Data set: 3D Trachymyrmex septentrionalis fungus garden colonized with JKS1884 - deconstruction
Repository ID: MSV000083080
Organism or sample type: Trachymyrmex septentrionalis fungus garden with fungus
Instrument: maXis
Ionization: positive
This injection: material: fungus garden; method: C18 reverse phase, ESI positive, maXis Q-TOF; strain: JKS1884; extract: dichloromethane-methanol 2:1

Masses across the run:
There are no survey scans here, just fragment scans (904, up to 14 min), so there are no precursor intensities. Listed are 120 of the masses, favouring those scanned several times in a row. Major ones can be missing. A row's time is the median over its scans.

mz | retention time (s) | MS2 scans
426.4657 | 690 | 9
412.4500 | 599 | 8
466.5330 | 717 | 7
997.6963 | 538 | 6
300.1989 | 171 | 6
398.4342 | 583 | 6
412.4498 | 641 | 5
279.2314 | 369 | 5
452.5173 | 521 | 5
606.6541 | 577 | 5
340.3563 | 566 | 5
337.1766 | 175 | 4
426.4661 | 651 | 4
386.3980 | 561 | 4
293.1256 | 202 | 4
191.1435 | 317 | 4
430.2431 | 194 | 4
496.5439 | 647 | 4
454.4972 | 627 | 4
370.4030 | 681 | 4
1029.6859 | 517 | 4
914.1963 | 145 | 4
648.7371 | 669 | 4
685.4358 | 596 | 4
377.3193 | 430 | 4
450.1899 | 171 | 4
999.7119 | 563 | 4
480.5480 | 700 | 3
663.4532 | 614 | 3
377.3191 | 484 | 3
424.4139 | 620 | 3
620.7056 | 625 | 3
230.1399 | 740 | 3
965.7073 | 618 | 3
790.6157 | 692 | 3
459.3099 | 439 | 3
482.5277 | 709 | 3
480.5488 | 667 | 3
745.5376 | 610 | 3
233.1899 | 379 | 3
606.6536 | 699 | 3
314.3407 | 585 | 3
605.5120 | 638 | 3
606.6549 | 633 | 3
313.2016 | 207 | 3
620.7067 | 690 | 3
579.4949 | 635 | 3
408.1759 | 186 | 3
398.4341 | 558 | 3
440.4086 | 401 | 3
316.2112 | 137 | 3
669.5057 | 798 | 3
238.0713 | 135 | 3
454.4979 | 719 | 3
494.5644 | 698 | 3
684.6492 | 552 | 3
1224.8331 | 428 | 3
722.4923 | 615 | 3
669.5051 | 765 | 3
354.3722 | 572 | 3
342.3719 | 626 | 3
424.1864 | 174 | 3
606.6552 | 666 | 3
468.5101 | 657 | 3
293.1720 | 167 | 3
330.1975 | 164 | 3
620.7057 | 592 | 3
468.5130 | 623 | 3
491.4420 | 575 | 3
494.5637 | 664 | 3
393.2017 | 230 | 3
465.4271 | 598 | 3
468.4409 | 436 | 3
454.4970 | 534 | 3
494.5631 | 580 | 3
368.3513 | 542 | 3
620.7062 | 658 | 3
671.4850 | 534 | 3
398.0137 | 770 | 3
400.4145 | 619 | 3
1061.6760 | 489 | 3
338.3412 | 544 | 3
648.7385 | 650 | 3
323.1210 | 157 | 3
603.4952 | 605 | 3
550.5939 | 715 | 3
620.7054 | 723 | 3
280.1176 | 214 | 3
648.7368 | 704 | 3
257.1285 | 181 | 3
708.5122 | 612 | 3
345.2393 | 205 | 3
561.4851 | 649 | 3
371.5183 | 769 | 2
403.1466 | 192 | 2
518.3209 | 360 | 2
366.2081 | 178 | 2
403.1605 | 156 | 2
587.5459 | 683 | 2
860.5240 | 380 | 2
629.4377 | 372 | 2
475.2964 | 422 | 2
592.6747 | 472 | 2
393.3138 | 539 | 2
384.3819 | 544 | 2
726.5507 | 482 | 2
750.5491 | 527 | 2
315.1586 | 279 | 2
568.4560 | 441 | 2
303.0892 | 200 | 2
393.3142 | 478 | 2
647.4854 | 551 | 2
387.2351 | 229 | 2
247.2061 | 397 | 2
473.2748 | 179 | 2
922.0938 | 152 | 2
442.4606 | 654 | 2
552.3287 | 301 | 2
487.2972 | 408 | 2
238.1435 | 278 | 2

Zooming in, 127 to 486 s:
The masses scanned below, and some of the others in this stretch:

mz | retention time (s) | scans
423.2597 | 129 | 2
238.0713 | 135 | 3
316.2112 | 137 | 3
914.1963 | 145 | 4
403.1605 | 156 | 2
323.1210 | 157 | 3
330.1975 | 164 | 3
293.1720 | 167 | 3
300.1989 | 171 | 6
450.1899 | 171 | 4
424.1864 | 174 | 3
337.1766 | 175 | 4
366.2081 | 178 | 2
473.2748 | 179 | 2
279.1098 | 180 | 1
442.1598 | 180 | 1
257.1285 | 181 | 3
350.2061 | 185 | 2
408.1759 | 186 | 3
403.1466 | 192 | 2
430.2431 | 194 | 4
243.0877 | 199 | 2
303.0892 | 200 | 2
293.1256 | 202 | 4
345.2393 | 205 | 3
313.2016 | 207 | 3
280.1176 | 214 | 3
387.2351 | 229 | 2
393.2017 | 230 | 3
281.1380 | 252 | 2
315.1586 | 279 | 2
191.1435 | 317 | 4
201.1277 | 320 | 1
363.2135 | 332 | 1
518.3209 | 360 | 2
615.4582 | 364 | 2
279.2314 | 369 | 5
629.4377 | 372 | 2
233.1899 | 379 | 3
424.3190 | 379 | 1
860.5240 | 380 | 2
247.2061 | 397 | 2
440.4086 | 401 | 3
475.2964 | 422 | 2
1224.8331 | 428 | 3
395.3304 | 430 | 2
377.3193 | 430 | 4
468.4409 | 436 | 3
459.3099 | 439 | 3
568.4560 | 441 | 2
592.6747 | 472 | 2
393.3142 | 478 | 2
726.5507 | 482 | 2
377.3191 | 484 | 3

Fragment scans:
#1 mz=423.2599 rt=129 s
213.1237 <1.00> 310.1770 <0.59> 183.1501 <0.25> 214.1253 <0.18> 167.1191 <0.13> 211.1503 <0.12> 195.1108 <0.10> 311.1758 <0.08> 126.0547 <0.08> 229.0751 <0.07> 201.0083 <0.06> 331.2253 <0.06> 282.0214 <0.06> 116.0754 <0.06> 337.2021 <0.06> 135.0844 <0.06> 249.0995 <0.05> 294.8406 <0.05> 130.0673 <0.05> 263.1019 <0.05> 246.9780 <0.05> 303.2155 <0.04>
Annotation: C21H35N4O5+; most likely C21H34N4O5 as [M+H]+. No structure assigned. Class: Polypeptides.
Peak assignments: 126.0547 C6H8NO2+ | 167.1191 C9H15N2O+ | 183.1501 C10H19N2O+ | 213.1237 C10H17N2O3+ | 249.0995 C11H13N4O3+ (loss of C10H22O2) | 263.1019 C13H15N2O4+ (loss of C8H20N2O) | 310.1770 C15H24N3O4+ (loss of C6H11NO) | 311.1758 C19H23N2O2+
Ranked candidates for C21H34N4O5 [M+H]+: CC(C)CC(N)C(=O)N1CCCC1C(=O)N1CCCC1C(=O)N1CCCC1C(=O)O (in silico): 0.10 | CCC(C)C(N)C(=O)N1CCCC1C(=O)N1CCCC1C(=O)N1CCCC1C(=O)O (in silico): 0.09 | other: 0.81

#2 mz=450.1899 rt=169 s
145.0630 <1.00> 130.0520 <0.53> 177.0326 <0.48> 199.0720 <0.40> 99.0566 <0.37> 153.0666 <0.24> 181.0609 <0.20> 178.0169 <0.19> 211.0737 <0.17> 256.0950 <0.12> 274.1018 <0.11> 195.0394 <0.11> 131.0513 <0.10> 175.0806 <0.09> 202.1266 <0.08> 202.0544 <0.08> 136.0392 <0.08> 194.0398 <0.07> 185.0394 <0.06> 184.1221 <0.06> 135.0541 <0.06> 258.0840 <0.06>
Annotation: C18H32N3O8S+; most likely C18H31N3O8S as [M+H]+. No structure assigned.
Peak assignments: 130.0520 C8H6N2+• | 136.0392 C7H6NO2+ | 145.0630 C8H7N3+• | 153.0666 C7H9N2O2+ | 177.0326 C5H9N2O3S+ | 178.0169 C5H8NO4S+ | 181.0609 C8H9N2O3+ | 195.0394 C8H7N2O4+ | 199.0720 C8H11N2O4+ | 202.0544 C8H12NO3S+ | 202.1266 C10H20NOS+ | 211.0737 C12H9N3O+• | 256.0950 C12H16O6+• | 274.1018 C16H18O2S+•

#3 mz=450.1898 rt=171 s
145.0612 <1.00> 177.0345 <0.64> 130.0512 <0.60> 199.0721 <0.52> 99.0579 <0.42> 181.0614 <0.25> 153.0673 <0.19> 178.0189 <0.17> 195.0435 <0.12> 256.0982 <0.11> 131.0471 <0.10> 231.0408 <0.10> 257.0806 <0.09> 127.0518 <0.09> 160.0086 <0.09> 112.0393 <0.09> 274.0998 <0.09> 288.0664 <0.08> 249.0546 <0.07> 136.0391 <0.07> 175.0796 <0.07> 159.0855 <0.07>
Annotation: C18H32N3O8S+; most likely C18H31N3O8S as [M+H]+. No structure assigned.
Peak assignments: 112.0393 C5H6NO2+ | 131.0471 C7H5N3+• | 136.0391 C7H6NO2+ | 145.0612 C5H9N2O3+ | 175.0796 C8H15O2S+ | 178.0189 C8H6N2OS+• | 181.0614 C8H9N2O3+ | 199.0721 C8H11N2O4+ | 231.0408 C11H7N2O4+ | 249.0546 C8H13N2O5S+ | 256.0982 C15H14NO3+ | 288.0664 C10H14N3O5S+ (loss of C8H18O3)

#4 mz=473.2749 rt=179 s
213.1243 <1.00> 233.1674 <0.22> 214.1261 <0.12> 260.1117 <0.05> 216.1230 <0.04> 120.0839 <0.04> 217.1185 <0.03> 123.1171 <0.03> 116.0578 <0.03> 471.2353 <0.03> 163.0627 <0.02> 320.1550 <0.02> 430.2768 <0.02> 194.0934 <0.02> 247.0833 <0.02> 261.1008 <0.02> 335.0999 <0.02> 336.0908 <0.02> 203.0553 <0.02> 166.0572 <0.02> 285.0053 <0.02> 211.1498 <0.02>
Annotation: Composition C25H37N4O5+; not identified further.
Peak assignments: 213.1243 C10H17N2O3+

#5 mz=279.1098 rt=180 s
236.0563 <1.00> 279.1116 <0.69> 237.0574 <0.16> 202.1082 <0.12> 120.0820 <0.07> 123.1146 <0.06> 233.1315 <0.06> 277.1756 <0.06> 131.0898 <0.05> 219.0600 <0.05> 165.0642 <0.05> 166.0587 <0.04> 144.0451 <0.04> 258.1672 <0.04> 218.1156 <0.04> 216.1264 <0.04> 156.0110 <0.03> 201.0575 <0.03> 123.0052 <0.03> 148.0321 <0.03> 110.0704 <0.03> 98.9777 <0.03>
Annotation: [M+Na]+ of C15H16N2O2; best candidate, uncertain: Quinolactacin B, CC(C)C1N=C(O)c2c1n(C)c1ccccc1c2=O. This ion alone may not settle the call.
Peak assignments: 120.0820 C8H10N+ (loss of C7H6NNaO2) | 144.0451 C9H6NO+ (loss of C6H10NNaO) | 165.0642 C6H10N2NaO2+ (loss of C9H6) | 236.0563 C12H9N2NaO2+• | 279.1116 C15H16N2NaO2+ (precursor)

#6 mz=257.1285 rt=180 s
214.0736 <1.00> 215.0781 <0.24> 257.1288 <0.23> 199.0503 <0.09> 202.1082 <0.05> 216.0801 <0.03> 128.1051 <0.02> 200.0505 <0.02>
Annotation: Comes out with scan 5, and the two masses fit one molecule, C15H16N2O2, as [M+Na]+ there and [M+H]+ here. Without that clue: Formula candidates: C15H17N2O2+ 0.60. The first would be C15H16N2O2 as [M+H]+.

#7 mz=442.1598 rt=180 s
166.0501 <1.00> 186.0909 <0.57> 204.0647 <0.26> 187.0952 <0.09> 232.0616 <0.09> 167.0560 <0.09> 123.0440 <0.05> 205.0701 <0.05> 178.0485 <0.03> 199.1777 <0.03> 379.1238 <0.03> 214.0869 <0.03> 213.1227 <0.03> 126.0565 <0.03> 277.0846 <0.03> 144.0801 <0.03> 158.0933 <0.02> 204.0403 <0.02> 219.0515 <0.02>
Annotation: Formula candidates: C22H24N3O7+ 0.66. The first would be C22H23N3O7 as [M+H]+. Under C22H24N3O7+: fragments: 232.0616 C12H10NO4+, 204.0647 C11H10NO3+, 186.0909 C12H12NO+, 166.0501 C8H8NO3+, 123.0440 C7H7O2+.

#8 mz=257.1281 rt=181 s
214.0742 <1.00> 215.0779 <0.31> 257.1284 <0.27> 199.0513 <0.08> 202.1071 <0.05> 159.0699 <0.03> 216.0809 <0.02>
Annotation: Elutes with scan 5, and together they fit one molecule, C15H16N2O2, as [M+Na]+ there and [M+H]+ here. That would make the ion C15H17N2O2+.
Peak assignments: 199.0513 C11H7N2O2+ (loss of C4H10) | 214.0742 C12H10N2O2+• | 257.1284 C15H17N2O2+ (precursor)

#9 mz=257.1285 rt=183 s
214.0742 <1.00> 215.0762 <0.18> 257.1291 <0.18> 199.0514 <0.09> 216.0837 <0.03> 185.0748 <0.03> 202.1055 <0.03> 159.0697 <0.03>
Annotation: Elutes with scan 5, and the two masses fit one molecule, C15H16N2O2, as [M+Na]+ there and [M+H]+ here. That would make the ion C15H17N2O2+.
Peak assignments: 199.0514 C11H7N2O2+ (loss of C4H10) | 214.0742 C12H10N2O2+• | 257.1291 C15H17N2O2+ (precursor)

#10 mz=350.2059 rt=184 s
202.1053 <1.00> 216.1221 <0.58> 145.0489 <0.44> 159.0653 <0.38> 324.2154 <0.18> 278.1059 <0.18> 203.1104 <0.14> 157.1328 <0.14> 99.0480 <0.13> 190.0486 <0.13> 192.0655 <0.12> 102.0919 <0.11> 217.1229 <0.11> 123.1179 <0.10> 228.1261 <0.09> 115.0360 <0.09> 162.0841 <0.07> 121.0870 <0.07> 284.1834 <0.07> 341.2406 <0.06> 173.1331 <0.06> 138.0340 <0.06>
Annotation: Fragments with one fitting formula: 123.1179 C9H15+, 121.0870 C5H13O3+, 102.0919 C5H12NO+.

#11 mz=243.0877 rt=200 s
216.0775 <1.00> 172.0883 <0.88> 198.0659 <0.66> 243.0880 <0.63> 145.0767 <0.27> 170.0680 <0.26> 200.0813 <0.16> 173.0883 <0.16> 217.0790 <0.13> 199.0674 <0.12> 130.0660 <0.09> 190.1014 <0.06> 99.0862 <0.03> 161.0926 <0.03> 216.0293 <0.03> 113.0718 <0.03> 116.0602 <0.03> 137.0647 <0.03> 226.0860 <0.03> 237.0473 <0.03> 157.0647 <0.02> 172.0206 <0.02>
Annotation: C12H10N4O2, seen as [M+H]+. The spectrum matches lumichrome, Cc1cc2nc3nc(O)nc(O)c3nc2cc1C (MSI level 2).
Peak assignments: 130.0660 C9H8N+ (loss of C3H3N3O2) | 145.0767 C9H9N2+ (loss of C3H2N2O2) | 198.0659 C11H8N3O+ (loss of CH3NO) | 200.0813 C11H10N3O+ (loss of HNCO) | 216.0775 C11H10N3O2+ (loss of HCN) | 243.0880 C12H11N4O2+ (precursor)

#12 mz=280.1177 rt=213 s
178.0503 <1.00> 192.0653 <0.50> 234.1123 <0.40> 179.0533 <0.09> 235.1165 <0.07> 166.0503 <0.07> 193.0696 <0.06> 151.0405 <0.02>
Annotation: C14H18NO5+; most likely C14H17NO5 as [M+H]+. No structure assigned. Class: Carboxylic acids and derivatives.
Peak assignments: 166.0503 C8H8NO3+ (loss of C6H10O2) | 178.0503 C9H8NO3+ (loss of C5H10O2) | 192.0653 C10H10NO3+ (loss of C4H8O2) | 234.1123 C13H16NO3+ (loss of CH2O2)
Ranked candidates for C14H17NO5 [M+H]+: CC(C)CC(C(=O)O)N1Cc2c(O)cc(O)cc2C1=O (in silico): 0.22 | other: 0.78

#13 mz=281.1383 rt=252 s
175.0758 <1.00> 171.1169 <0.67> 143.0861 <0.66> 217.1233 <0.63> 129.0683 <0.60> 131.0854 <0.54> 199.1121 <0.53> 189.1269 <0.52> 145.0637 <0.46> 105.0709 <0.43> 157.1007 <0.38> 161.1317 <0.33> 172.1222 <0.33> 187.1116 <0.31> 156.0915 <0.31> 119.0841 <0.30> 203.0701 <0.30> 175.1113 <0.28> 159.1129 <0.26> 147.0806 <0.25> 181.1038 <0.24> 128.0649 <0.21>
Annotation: C15H21O5+; most likely C15H20O5 as [M+H]+. No structure assigned.
Peak assignments: 105.0709 C8H9+ (loss of C7H12O5) | 131.0854 C10H11+ (loss of C5H10O5) | 143.0861 C11H11+ (loss of C4H10O5) | 147.0806 C10H11O+ (loss of C5H10O4) | 157.1007 C12H13+ (loss of C3H8O5) | 171.1169 C13H15+ (loss of C2H6O5) | 175.0758 C11H11O2+ (loss of C4H10O3) | 175.1113 C12H15O+ (loss of C3H6O4) | 187.1116 C13H15O+ (loss of C2H6O4) | 189.1269 C13H17O+ (loss of C2H4O4) | 199.1121 C14H15O+ | 203.0701 C12H11O3+ | 217.1233 C14H17O2+ (loss of CH2O2 + H2O)
Ranked candidates for C15H20O5 [M+H]+: Koningic acid, CC(C)C1CCC2(CO2)C2C(=O)OCC(C(=O)O)=CC12: 0.25 | CC(C)C1CCC2=C(C(=O)OC2)C1C=C(CO)C(=O)O: 0.15 | aspergilloid C, CC(C)C1CCC(C(=O)O)C2C(=O)CC(C(=O)O)=CC12: 0.05 | other: 0.55

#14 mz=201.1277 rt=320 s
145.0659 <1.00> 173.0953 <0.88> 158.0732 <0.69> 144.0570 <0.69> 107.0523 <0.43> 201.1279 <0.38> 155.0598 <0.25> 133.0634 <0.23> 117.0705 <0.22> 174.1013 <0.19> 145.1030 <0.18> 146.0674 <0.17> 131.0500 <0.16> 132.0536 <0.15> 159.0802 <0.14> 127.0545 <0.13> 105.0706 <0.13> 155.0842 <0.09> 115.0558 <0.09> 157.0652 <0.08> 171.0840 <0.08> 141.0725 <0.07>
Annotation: Composition C14H17O+; not identified further.
Peak assignments: 105.0706 C8H9+ (loss of C6H8O) | 117.0705 C9H9+ (loss of C5H8O) | 127.0545 C10H7+ (loss of C4H10O) | 131.0500 C9H7O+ (loss of C5H10) | 144.0570 C10H8O+• | 145.0659 C10H9O+ (loss of C4H8) | 157.0652 C11H9O+ (loss of C3H8) | 158.0732 C11H10O+• | 159.0802 C11H11O+ (loss of C3H6) | 201.1279 C14H17O+ (precursor)

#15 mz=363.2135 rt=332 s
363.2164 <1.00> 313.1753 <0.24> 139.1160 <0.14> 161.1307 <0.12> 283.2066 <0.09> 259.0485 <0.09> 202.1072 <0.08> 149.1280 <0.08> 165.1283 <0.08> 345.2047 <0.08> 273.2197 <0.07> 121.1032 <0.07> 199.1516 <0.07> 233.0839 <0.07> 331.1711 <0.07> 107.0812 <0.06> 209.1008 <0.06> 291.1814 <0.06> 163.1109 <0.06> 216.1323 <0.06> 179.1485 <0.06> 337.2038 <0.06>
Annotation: Losses from the precursor: H2O to 345.2047. Fragments with one fitting formula: 165.1283 C11H17O+, 149.1280 C6H17N2O2+, 107.0812 C3H11N2O2+.

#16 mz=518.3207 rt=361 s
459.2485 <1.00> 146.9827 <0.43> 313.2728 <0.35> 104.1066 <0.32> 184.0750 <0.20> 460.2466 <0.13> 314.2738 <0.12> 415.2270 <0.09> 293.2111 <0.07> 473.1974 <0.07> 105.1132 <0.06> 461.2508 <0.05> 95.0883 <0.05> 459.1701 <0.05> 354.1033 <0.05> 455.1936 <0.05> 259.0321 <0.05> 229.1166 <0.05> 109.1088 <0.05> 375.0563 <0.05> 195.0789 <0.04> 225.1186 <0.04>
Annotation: [M+Na]+ of LPC 16:0, C24H50NO7P.
Peak assignments: 104.1066 C5H14NO+ | 146.9827 C2H5NaO4P+ | 184.0750 C12H10NO+ | 313.2728 C19H37O3+ | 459.2485 C21H41NaO7P+ (loss of C3H9N) | 460.2466 C20H40NNaO7P+ (loss of C4H10)

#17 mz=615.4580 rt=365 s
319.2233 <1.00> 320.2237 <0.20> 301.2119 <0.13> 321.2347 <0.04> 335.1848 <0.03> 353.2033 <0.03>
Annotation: Composition C36H64NaO6+; not identified further. Class: Fatty Acyls.
Peak assignments: 319.2233 C18H32NaO3+

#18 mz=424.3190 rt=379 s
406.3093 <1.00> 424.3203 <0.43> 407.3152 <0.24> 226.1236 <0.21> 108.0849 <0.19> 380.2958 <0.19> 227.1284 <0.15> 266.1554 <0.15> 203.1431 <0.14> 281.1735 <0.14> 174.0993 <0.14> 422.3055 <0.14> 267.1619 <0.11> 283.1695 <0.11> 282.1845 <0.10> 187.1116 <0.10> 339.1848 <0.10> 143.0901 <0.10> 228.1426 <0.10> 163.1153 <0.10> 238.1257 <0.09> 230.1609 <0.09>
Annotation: Losses from the precursor: H2O to 406.3093. Formula candidates: C28H42NO2+ 0.91. Under C28H42NO2+: assigned ions: 406.3093 C28H40NO+, 380.2958 C26H38NO+, 283.1695 C19H23O2+, 282.1845 C19H24NO+, 266.1554 C18H20NO+, 226.1236 C15H16NO+, 203.1431 C14H19O+, 187.1116 C13H15O+.

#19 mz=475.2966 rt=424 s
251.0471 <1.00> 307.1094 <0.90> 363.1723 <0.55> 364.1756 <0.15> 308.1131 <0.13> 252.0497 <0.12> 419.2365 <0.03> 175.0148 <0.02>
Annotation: C28H44O4P+; most likely C28H43O4P as [M+H]+. No structure assigned.
Peak assignments: 251.0471 C12H12O4P+ | 307.1094 C16H20O4P+ (loss of C12H24) | 363.1723 C20H28O4P+ (loss of C8H16)

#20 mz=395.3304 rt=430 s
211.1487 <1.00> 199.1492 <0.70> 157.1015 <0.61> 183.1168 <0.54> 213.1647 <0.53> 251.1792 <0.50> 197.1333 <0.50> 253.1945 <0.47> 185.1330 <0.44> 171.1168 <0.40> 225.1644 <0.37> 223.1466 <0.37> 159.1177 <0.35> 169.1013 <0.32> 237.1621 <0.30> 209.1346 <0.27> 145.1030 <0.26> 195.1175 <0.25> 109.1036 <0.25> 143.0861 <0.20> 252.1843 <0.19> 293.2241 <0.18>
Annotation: Composition C28H43O+; not identified further.
Peak assignments: 143.0861 C11H11+ | 157.1015 C12H13+ | 159.1177 C12H15+ | 169.1013 C13H13+ | 171.1168 C13H15+ | 183.1168 C14H15+ | 185.1330 C14H17+ | 195.1175 C15H15+ | 197.1333 C15H17+ (loss of C13H26O) | 199.1492 C15H19+ (loss of C13H24O) | 211.1487 C16H19+ (loss of C12H24O) | 213.1647 C16H21+ (loss of C12H22O) | 225.1644 C17H21+ (loss of C11H22O) | 251.1792 C19H23+ (loss of C9H20O) | 253.1945 C19H25+ (loss of C9H18O)

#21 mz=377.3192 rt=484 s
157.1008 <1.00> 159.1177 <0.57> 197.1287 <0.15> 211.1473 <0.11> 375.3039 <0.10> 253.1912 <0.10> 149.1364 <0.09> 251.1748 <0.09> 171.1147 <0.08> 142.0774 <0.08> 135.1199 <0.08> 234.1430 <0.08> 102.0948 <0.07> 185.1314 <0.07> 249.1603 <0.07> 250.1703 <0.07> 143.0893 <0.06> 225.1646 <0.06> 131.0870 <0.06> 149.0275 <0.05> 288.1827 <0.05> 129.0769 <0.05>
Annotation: Composition C28H41+; not identified further. This ion alone may not settle the call.
Peak assignments: 157.1008 C12H13+ | 159.1177 C12H15+ | 211.1473 C16H19+ (loss of C12H22) | 225.1646 C17H21+ (loss of C11H20)

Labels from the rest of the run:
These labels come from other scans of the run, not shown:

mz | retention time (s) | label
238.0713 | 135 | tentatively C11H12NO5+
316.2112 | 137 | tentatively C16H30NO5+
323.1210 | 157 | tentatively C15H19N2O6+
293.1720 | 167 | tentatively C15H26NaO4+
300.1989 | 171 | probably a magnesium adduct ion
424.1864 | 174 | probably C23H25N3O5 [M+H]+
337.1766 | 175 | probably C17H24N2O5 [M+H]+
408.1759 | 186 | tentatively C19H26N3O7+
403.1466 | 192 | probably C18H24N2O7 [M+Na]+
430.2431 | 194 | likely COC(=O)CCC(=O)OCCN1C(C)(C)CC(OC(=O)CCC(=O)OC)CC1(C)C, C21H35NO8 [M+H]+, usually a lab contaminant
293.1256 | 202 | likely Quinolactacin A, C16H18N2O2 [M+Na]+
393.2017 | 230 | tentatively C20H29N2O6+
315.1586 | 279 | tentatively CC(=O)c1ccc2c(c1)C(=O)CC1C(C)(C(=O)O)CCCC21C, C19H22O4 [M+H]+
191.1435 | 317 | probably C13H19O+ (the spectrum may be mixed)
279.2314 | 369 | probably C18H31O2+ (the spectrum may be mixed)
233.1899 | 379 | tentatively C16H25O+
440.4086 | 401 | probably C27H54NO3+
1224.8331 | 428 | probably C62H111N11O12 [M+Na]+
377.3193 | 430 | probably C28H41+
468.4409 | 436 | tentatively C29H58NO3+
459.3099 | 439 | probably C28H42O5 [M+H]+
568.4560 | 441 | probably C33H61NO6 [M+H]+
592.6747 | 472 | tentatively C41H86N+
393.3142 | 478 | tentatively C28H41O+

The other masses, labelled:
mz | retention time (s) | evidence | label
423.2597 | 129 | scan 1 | probably C21H34N4O5 [M+H]+
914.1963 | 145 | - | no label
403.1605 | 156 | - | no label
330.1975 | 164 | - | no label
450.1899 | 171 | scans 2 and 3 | probably C18H31N3O8S [M+H]+
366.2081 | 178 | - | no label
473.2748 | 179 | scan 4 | C25H37N4O5+
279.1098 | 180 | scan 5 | tentatively Quinolactacin B, C15H16N2O2 [M+Na]+
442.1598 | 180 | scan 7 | no label
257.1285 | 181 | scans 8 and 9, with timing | probably [M+H]+ of the molecule that gives 279.1098 (tentatively Quinolactacin B)
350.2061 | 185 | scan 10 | no label
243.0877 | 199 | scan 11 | putatively lumichrome, C12H10N4O2 [M+H]+
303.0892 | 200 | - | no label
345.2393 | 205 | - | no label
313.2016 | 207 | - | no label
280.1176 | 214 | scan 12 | probably C14H17NO5 [M+H]+
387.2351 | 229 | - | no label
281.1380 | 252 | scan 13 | probably C15H20O5 [M+H]+
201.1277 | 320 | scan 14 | C14H17O+
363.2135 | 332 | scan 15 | no label
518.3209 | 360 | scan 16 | LPC 16:0, C24H50NO7P [M+Na]+
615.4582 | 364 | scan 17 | C36H64NaO6+
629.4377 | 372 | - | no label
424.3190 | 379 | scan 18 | no label
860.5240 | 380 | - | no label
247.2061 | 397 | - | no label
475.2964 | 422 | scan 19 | probably C28H43O4P [M+H]+
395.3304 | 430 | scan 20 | C28H43O+
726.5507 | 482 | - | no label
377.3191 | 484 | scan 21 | probably C28H41+

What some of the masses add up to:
- At 180 s, 2 masses probably come from one molecule, tentatively Quinolactacin B (C15H16N2O2): 279.1098 [M+Na]+ and 257.1285 [M+H]+.